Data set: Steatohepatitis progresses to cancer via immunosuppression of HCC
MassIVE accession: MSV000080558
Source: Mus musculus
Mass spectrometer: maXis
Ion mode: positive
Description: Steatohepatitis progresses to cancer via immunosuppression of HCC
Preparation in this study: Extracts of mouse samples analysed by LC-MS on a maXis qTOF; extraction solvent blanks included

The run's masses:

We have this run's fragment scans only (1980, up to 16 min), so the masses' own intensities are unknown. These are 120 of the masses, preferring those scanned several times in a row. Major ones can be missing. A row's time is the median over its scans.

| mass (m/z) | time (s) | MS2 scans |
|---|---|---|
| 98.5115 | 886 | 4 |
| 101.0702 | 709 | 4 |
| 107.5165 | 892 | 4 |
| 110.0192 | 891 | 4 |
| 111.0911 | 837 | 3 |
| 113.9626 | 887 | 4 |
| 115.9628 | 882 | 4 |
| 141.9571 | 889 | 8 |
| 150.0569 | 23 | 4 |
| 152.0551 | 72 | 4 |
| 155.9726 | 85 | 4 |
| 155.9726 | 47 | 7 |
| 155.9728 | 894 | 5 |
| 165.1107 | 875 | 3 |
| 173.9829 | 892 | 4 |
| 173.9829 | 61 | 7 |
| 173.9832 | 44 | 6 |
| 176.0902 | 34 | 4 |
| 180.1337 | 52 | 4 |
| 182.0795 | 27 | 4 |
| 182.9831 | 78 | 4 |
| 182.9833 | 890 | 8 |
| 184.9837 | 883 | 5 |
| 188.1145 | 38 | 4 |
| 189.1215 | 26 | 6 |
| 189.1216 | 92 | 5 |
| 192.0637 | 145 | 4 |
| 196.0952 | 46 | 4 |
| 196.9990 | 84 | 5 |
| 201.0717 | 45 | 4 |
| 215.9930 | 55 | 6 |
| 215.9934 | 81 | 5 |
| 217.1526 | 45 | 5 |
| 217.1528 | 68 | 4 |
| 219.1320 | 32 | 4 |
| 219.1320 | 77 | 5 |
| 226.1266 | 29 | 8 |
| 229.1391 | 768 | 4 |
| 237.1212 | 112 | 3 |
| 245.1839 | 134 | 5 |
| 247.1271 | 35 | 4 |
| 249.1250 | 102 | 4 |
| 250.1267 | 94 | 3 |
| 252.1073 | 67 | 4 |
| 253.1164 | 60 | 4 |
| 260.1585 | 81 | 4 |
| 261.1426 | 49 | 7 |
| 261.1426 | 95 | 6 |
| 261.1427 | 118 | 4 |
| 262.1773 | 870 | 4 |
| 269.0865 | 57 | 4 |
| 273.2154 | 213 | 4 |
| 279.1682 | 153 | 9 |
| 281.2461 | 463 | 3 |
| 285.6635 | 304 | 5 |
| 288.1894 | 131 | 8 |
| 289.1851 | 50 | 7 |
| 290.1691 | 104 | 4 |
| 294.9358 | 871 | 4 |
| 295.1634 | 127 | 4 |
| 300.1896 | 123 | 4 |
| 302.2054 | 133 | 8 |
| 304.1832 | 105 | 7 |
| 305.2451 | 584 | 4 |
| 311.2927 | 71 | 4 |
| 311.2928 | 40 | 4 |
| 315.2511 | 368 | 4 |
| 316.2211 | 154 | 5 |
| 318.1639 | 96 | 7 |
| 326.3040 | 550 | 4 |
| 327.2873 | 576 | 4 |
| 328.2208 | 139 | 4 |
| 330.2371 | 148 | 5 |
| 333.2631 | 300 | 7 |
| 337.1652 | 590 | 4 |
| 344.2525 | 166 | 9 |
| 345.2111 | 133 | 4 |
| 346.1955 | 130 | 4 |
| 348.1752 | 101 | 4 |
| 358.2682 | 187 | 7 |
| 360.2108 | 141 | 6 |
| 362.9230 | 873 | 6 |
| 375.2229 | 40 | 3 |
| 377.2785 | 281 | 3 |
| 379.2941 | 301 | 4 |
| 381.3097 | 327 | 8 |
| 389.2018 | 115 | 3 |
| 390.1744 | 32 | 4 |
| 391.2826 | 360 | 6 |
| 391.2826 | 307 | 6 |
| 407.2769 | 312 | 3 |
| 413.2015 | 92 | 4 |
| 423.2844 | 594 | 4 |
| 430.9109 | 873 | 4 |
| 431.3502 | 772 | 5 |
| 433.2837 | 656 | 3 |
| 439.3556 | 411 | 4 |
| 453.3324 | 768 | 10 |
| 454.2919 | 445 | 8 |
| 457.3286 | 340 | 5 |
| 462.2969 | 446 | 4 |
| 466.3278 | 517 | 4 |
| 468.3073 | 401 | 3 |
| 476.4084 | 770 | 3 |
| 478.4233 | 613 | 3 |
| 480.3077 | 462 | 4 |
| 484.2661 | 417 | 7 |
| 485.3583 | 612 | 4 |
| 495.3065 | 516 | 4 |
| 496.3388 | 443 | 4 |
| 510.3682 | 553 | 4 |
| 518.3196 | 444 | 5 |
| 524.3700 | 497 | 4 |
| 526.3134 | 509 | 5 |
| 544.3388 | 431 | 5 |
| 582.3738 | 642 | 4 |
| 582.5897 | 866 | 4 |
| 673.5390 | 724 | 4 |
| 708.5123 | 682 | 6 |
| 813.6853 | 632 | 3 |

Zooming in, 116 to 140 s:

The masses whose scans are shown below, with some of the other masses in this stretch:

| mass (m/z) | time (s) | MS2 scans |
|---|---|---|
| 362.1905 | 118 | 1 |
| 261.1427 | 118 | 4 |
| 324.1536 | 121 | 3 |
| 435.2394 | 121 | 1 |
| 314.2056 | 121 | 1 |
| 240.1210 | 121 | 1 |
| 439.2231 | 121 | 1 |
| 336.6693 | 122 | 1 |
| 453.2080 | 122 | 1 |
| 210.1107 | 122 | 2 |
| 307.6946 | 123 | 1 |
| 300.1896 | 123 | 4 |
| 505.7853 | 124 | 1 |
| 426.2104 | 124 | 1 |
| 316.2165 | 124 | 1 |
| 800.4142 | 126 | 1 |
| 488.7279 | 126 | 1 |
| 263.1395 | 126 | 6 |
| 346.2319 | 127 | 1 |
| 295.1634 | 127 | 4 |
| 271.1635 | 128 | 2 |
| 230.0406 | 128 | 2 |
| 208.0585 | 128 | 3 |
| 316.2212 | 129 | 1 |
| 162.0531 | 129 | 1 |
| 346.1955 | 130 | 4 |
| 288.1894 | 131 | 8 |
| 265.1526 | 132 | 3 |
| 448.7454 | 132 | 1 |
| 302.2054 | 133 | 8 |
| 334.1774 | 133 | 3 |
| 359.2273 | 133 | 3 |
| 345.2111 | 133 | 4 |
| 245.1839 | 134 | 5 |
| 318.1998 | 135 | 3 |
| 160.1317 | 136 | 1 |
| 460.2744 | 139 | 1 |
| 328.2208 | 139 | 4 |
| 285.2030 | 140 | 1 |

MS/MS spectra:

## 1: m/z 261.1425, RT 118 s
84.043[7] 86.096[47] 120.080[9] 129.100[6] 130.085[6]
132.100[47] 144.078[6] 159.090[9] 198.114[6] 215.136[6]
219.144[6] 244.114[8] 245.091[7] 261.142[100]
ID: Ion formula C11H21N2O5+; adduct and structure open. Estimated probability 1.00. Class: Carboxylic acids and derivatives.
Peaks:
261.142: C11H21N2O5+ (precursor)
244.114: C11H18NO5+ loss of NH3
215.136: C10H19N2O3+ loss of CH2O2
159.090: C10H11N2+
144.078: C10H10N+
132.100: C6H14NO2+ loss of C5H7NO3
130.085: C6H12NO2+ loss of C5H9NO3
129.100: C6H13N2O+ loss of C5H8O4
120.080: C8H10N+
86.096: C5H12N+ loss of C6H9NO5
84.043: C4H6NO+ loss of C7H15NO4

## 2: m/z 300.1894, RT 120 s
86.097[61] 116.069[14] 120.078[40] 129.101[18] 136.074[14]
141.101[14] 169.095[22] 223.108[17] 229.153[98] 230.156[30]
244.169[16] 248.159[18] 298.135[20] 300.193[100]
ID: Likely formula C14H25N3O4 ([M+H]+, ion C14H26N3O4+). Estimated probability 0.92.
Candidates for C14H25N3O4 [M+H]+, with the chance of each:
14% Ala-Pro-Ile, CCC(C)C(NC(=O)C1CCCN1C(=O)C(C)N)C(=O)O
7% Ala-Pro-Leu, CC(C)CC(NC(=O)C1CCCN1C(=O)C(C)N)C(=O)O
79% something else
Peaks:
300.193: C14H26N3O4+ (precursor)
248.159: C10H22N3O4+ loss of C4H4
229.153: C11H21N2O3+ loss of C3H5NO
223.108: C11H15N2O3+
169.095: C8H13N2O2+ loss of C6H13NO2
141.101: C7H13N2O+ loss of C7H13NO3
136.074: C8H10NO+ loss of C6H16N2O3
129.101: C6H13N2O+ loss of C8H13NO3
120.078: C8H10N+ loss of C6H16N2O4
116.069: C5H10NO2+ loss of C9H16N2O2
86.097: C5H12N+

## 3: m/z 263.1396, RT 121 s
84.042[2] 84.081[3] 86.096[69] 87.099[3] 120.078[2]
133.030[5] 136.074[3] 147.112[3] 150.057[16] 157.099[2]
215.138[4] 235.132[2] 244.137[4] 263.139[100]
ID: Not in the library, but it fragments like a known compound (CSCCC(NC(=O)C(N)C(C)C)C(=O)O) offset by +14.0157 = +CH2. So [M+H]+ of C11H22N2O3S. The link is tentative.
Peaks:
263.139: C11H23N2O3S+ (precursor)
215.138: C10H19N2O3+ loss of CH4S
150.057: C5H12NO2S+ loss of C6H11NO
133.030: C5H9O2S+ loss of C6H14N2O
86.096: C5H12N+ loss of C6H11NO3S
84.081: C5H10N+ loss of C6H13NO3S
84.042: C4H6NO+ loss of C7H17NO2S

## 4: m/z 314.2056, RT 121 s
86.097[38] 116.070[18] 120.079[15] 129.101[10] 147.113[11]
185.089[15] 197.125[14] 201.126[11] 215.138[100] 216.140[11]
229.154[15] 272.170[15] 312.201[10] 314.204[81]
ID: Likely formula C15H27N3O4 ([M+H]+, ion C15H28N3O4+). Estimated probability 0.89.
Peaks:
314.204: C15H28N3O4+ (precursor)
229.154: C11H21N2O3+ loss of C4H7NO
215.138: C10H19N2O3+ loss of C5H9NO
201.126: C14H17O+
197.125: C10H17N2O2+ loss of C5H11NO2
185.089: C8H13N2O3+ loss of C7H15NO
147.113: C6H15N2O2+ loss of C9H13NO2
129.101: C6H13N2O+ loss of C9H15NO3
120.079: C8H10N+ loss of C7H18N2O4
116.070: C5H10NO2+ loss of C10H18N2O2
86.097: C5H12N+

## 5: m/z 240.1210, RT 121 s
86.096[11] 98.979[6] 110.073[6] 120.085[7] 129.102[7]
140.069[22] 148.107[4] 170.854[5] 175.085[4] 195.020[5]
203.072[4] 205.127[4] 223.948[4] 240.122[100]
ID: Best ion formula, uncertain: C12H18NO4+. A better scan would help confirm this.

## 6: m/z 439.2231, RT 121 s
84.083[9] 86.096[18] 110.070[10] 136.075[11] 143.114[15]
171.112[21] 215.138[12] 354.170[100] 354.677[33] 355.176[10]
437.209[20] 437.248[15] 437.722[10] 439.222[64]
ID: Fragments with one fitting formula: 86.096 C5H12N+. Formula: undetermined. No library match.

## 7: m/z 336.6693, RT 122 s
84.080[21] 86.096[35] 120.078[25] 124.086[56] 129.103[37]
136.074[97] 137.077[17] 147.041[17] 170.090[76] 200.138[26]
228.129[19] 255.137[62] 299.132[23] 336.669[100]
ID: Fragments with one fitting formula: 129.103 C6H13N2O+, 86.096 C5H12N+, 84.080 C5H10N+. Formula: undetermined. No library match.

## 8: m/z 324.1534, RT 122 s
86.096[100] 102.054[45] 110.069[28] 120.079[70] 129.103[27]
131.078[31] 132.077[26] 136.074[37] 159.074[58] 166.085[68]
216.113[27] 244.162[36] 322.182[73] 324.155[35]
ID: [M+H]+ of C15H21N3O5; a weak lead is Ala-Ser-Phe, CC(N)C(=O)NC(CO)C(=O)NC(Cc1ccccc1)C(=O)O or something close to it. A better scan would help confirm this. Estimated probability 0.70.
Peaks:
324.155: C15H22N3O5+ (precursor)
166.085: C9H12NO2+ loss of C6H10N2O3
159.074: C6H11N2O3+ loss of C9H11NO2
136.074: C8H10NO+ loss of C7H12N2O4
129.103: C6H13N2O+ loss of C9H9NO4
120.079: C8H10N+
110.069: C5H8N3+
102.054: C4H8NO2+
86.096: C5H12N+

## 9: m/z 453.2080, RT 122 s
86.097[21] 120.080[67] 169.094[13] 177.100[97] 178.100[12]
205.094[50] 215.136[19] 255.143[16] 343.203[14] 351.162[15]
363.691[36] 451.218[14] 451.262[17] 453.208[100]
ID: Fragments with one fitting formula: 86.097 C5H12N+. Formula: undetermined. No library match.

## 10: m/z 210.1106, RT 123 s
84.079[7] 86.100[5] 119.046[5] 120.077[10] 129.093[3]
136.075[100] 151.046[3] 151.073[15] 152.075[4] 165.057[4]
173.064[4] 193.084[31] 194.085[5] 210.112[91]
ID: [M+H]+ of C11H15NO3, probably Tyrosine ethyl ester, CCOC(=O)C(N)Cc1ccc(O)cc1. Estimated probability 0.76. Class: Carboxylic acids and derivatives.
Candidates for C11H15NO3 [M+H]+, with the chance of each:
76% Tyrosine ethyl ester, CCOC(=O)C(N)Cc1ccc(O)cc1
24% something else
Peaks:
210.112: C11H16NO3+ (precursor)
193.084: C11H13O3+ loss of NH3
151.073: C9H11O2+ loss of C2H5NO
136.075: C8H10NO+ tyrosine immonium
84.079: C5H10N+ loss of C6H6O3

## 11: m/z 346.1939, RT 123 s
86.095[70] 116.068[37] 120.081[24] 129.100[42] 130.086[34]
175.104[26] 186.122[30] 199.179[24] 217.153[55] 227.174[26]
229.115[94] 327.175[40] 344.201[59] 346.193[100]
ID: Best ion formula, uncertain: C15H28N3O6+. A better scan would help confirm this. Estimated probability 0.76.
Candidates for C15H27N3O6 [M+H]+, with the chance of each:
10% Val-Asp-Ile, CCC(C)C(NC(=O)C(CC(=O)O)NC(=O)C(N)C(C)C)C(=O)O
5% Val-Asp-Leu, CC(C)CC(NC(=O)C(CC(=O)O)NC(=O)C(N)C(C)C)C(=O)O
4% Asp-Val-Ile, CCC(C)C(NC(=O)C(NC(=O)C(N)CC(=O)O)C(C)C)C(=O)O
81% something else
Peaks:
346.193: C15H28N3O6+ (precursor)
229.115: C10H17N2O4+ loss of C5H11NO2
227.174: C12H23N2O2+ loss of C3H5NO4
217.153: C10H21N2O3+ loss of C5H7NO3
199.179: C11H23N2O+ loss of C4H5NO5
186.122: C8H16N3O2+ loss of C7H12O4
130.086: C6H12NO2+
129.100: C6H13N2O+
120.081: C8H10N+
116.068: C5H10NO2+
86.095: C5H12N+

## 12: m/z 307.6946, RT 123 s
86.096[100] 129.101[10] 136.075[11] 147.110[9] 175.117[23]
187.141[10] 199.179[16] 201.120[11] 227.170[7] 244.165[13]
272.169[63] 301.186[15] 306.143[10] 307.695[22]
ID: Fragments with one fitting formula: 86.096 C5H12N+. Formula: undetermined. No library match.

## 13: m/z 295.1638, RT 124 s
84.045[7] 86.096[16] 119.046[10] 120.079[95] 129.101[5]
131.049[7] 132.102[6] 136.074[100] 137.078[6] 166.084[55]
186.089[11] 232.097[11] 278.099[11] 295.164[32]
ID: Tentative: H-Tyr-Leu-OH (C15H22N2O4, [M+H]+), CC(C)CC(NC(=O)C(N)Cc1ccc(O)cc1)C(=O)O, or a close isomer. Class: Organic acids and derivatives / Carboxylic acids and derivatives.
Peaks:
295.164: C15H23N2O4+ (precursor)
166.084: C9H12NO2+ loss of C6H11NO2
136.074: C8H10NO+ loss of C7H13NO3
132.102: C6H14NO2+ loss of C9H9NO2
129.101: C6H13N2O+ loss of C9H10O3
120.079: C8H10N+ loss of C7H13NO4
86.096: C5H12N+
84.045: C4H6NO+

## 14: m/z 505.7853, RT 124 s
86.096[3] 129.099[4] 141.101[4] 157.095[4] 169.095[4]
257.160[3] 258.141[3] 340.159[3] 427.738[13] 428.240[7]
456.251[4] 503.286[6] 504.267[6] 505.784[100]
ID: Neutral losses: C6H6 to 427.738. Fragments with one fitting formula: 86.096 C5H12N+. Formula: undetermined. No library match.

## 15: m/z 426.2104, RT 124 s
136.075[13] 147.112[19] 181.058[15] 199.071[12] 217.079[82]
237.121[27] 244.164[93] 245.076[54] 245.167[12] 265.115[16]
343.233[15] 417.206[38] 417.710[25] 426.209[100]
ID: [2M+NH4]+ of C11H12N2O2; best candidate, uncertain: Tryptophan, NC(Cc1c[nH]c2ccccc12)C(=O)O. This ion alone may not settle the call. Estimated probability 0.61.
Peaks:
265.115: C13H17N2O4+ loss of C9H11N3
244.164: C11H22N3O3+ loss of C11H6N2O
237.121: C12H17N2O3+ loss of C10H11N3O
199.071: C8H11N2O4+
147.112: C6H15N2O2+
136.075: C8H10NO+

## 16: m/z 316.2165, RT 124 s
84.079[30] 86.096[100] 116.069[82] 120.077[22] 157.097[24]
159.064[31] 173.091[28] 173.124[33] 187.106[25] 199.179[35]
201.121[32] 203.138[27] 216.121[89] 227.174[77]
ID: Fragments with one fitting formula: 116.069 C5H10NO2+, 86.096 C5H12N+, 84.079 C5H10N+. Formula: undetermined. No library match.

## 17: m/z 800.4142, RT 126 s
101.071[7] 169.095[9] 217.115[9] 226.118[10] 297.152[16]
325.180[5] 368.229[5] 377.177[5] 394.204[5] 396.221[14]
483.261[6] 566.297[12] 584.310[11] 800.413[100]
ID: Best ion formula, uncertain: C34H58N9O13+. Estimated probability 0.69.
Peaks:
800.413: C34H58N9O13+ (precursor)
226.118: C10H16N3O3+
169.095: C8H13N2O2+
101.071: C4H9N2O+

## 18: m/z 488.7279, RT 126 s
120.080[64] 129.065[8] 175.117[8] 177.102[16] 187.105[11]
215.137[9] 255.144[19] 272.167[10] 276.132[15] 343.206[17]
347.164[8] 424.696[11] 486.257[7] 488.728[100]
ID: Fragments with one fitting formula: 120.080 C8H10N+. Formula: undetermined. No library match.

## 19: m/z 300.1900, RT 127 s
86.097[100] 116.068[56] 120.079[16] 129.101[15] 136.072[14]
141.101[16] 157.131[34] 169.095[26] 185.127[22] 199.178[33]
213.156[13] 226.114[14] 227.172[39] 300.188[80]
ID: Likely formula C14H25N3O4 ([M+H]+, ion C14H26N3O4+). Estimated probability 0.94.
Peaks:
300.188: C14H26N3O4+ (precursor)
227.172: C12H23N2O2+ loss of C2H3NO2
213.156: C11H21N2O2+ loss of C3H5NO2
199.178: C11H23N2O+ loss of C3H3NO3
185.127: C9H17N2O2+ loss of C5H9NO2
169.095: C8H13N2O2+ loss of C6H13NO2
157.131: C8H17N2O+ loss of C6H9NO3
141.101: C7H13N2O+ loss of C7H13NO3
136.072: C3H10N3O3+ loss of C11H16O
129.101: C6H13N2O+ loss of C8H13NO3
120.079: C8H10N+ loss of C6H16N2O4
116.068: C5H10NO2+ loss of C9H16N2O2
86.097: C5H12N+

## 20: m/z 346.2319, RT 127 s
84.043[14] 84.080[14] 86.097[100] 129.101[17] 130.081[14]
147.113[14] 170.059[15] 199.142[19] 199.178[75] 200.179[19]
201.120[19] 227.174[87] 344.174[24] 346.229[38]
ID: Likely formula C16H31N3O5 ([M+H]+, ion C16H32N3O5+). A better scan would help confirm this. Estimated probability 0.92.
Peaks:
346.229: C16H32N3O5+ (precursor)
227.174: C12H23N2O2+ loss of C4H9NO3
201.120: C9H17N2O3+ loss of C7H15NO2
199.178: C11H23N2O+ loss of C5H9NO4
199.142: C10H19N2O2+ loss of C6H13NO3
170.059: C11H8NO+
147.113: C6H15N2O2+ loss of C10H17NO3
129.101: C6H13N2O+
86.097: C5H12N+
84.080: C5H10N+
84.043: C4H6NO+

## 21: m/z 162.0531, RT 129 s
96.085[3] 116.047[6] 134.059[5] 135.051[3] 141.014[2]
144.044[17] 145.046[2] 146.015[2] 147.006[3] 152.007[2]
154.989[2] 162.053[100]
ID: Likely formula C9H7NO2 ([M+H]+, ion C9H8NO2+). A better scan would help confirm this. Estimated probability 0.83.
Candidates for C9H7NO2 [M+H]+, with the chance of each:
26% 2,8-Quinolinediol, O=c1ccc2cccc(O)c2[nH]1
9% 7-hydroxy-1H-quinolin-2-one, O=c1ccc2ccc(O)cc2[nH]1
5% quinoline-2,6-diol, Oc1ccc2nc(O)ccc2c1
60% something else
Peaks:
162.053: C9H8NO2+ (precursor)
144.044: C9H6NO+ loss of H2O
134.059: C8H8NO+ loss of CO
116.047: C8H6N+ loss of CH2O2

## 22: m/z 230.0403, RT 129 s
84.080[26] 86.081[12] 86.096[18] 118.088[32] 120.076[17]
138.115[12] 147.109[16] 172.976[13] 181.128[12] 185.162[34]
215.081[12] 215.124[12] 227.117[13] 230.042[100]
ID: Ion formula C10H9NNaO4+; adduct and structure open. This ion alone may not settle the call. Some main peaks are unassigned, so the spectrum may be mixed.

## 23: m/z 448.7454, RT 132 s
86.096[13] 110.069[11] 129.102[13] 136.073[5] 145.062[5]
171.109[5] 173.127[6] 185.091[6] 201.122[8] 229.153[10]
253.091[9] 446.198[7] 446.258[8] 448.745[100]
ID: Fragments with one fitting formula: 86.096 C5H12N+. Formula: undetermined. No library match.

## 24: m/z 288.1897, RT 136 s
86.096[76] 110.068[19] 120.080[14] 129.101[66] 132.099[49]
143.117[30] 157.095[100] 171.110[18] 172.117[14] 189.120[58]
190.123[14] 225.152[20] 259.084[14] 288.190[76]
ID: Likely formula C13H25N3O4 ([M+H]+, ion C13H26N3O4+). Estimated probability 0.93. Class: Polypeptides.
Candidates for C13H25N3O4 [M+H]+, with the chance of each:
22% Val-Gly-Leu, CC(C)CC(NC(=O)CNC(=O)C(N)C(C)C)C(=O)O
16% Val-Gly-Ile, CCC(C)C(NC(=O)CNC(=O)C(N)C(C)C)C(=O)O
62% something else
Peaks:
288.190: C13H26N3O4+ (precursor)
189.120: C8H17N2O3+ loss of C5H9NO
171.110: C8H15N2O2+ loss of C5H11NO2
157.095: C7H13N2O2+ loss of C6H13NO2
143.117: C7H15N2O+ loss of C6H11NO3
129.101: C6H13N2O+ loss of C7H13NO3
120.080: C8H10N+
86.096: C5H12N+

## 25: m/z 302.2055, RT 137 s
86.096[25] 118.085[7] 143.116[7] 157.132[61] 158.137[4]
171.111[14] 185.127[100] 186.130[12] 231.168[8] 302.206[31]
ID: Likely formula C14H27N3O4 ([M+H]+, ion C14H28N3O4+). Estimated probability 1.00.
Candidates for C14H27N3O4 [M+H]+, with the chance of each:
18% Ala-Leu-Val, CC(C)CC(NC(=O)C(C)N)C(=O)NC(C(=O)O)C(C)C
9% Ala-Ile-Val, CCC(C)C(NC(=O)C(C)N)C(=O)NC(C(=O)O)C(C)C
3% Ala-Val-Leu, CC(C)CC(NC(=O)C(NC(=O)C(C)N)C(C)C)C(=O)O
70% something else
Peaks:
302.206: C14H28N3O4+ (precursor)
231.168: C11H23N2O3+ loss of C3H5NO
185.127: C9H17N2O2+ loss of C5H11NO2
171.111: C8H15N2O2+ loss of C6H13NO2
157.132: C8H17N2O+ loss of C6H11NO3
143.116: C7H15N2O+ loss of C7H13NO3
118.085: C5H12NO2+ loss of C9H16N2O2
86.096: C5H12N+

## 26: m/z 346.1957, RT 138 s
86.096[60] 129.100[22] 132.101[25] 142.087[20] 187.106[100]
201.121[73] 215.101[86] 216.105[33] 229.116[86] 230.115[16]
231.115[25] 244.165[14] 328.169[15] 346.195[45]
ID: Likely formula C15H27N3O6 ([M+H]+, ion C15H28N3O6+). Estimated probability 0.95.
Peaks:
346.195: C15H28N3O6+ (precursor)
244.165: C11H22N3O3+ loss of C4H6O3
230.115: C14H16NO2+
229.116: C10H17N2O4+ loss of C5H11NO2
215.101: C9H15N2O4+ loss of C6H13NO2
201.121: C9H17N2O3+ loss of C6H11NO3
187.106: C8H15N2O3+ loss of C7H13NO3
142.087: C7H12NO2+
132.101: C6H14NO2+
129.100: C6H13N2O+
86.096: C5H12N+

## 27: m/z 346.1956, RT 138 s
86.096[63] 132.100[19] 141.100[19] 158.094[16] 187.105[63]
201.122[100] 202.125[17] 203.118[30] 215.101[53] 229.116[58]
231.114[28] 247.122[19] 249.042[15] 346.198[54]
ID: Likely formula C15H27N3O6 ([M+H]+, ion C15H28N3O6+). Estimated probability 0.93.
Peaks:
346.198: C15H28N3O6+ (precursor)
231.114: C13H15N2O2+
229.116: C10H17N2O4+ loss of C5H11NO2
215.101: C9H15N2O4+ loss of C6H13NO2
203.118: C12H15N2O+
201.122: C9H17N2O3+ loss of C6H11NO3
187.105: C8H15N2O3+ loss of C7H13NO3
158.094: C11H12N+
141.100: C7H13N2O+
132.100: C6H14NO2+
86.096: C5H12N+

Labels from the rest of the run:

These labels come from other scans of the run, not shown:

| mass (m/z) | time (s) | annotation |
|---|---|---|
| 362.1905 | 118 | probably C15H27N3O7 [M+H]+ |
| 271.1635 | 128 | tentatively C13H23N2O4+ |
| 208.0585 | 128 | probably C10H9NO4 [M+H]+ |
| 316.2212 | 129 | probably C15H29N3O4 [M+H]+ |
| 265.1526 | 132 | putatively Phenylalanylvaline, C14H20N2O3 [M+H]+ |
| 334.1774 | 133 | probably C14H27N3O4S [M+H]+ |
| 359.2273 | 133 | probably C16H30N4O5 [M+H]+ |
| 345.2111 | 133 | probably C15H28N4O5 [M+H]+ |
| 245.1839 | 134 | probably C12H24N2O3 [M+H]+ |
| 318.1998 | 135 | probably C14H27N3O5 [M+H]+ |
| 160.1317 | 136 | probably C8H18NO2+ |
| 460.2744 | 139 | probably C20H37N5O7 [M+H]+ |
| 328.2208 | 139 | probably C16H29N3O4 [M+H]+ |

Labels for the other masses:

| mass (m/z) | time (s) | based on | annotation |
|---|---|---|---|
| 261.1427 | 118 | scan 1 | C11H21N2O5+ |
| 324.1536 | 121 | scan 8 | tentatively Ala-Ser-Phe or an isomer, C15H21N3O5 [M+H]+ |
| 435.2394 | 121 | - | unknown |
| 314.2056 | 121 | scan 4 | probably C15H27N3O4 [M+H]+ |
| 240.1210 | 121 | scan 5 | tentatively C12H18NO4+ |
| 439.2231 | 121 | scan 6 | unknown |
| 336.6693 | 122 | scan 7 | unknown |
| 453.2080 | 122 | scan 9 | unknown |
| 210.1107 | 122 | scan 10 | likely Tyrosine ethyl ester, C11H15NO3 [M+H]+ |
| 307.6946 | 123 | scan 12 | unknown |
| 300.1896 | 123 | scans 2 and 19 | probably C14H25N3O4 [M+H]+ |
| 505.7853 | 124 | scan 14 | unknown |
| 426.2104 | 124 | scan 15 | tentatively Tryptophan, C11H12N2O2 [2M+NH4]+ |
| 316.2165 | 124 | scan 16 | unknown |
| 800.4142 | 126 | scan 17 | tentatively C34H58N9O13+ |
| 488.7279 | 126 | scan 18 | unknown |
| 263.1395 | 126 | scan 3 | probably C11H22N2O3S [M+H]+ |
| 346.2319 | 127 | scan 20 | probably C16H31N3O5 [M+H]+ |
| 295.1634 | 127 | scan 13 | tentatively H-Tyr-Leu-OH or an isomer, C15H22N2O4 [M+H]+ |
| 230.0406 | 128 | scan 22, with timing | probably [M+Na]+ of the molecule that gives 208.0585 (C10H9NO4) |
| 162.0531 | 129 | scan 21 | probably C9H7NO2 [M+H]+ |
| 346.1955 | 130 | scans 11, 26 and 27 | probably C15H27N3O6 [M+H]+ |
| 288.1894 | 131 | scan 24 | probably C13H25N3O4 [M+H]+ |
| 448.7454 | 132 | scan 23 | unknown |
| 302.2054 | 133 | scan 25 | probably C14H27N3O4 [M+H]+ |
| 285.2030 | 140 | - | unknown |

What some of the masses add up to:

- At 128 s, 2 masses probably come from one molecule, C10H9NO4: 208.0585 [M+H]+ and 230.0406 [M+Na]+.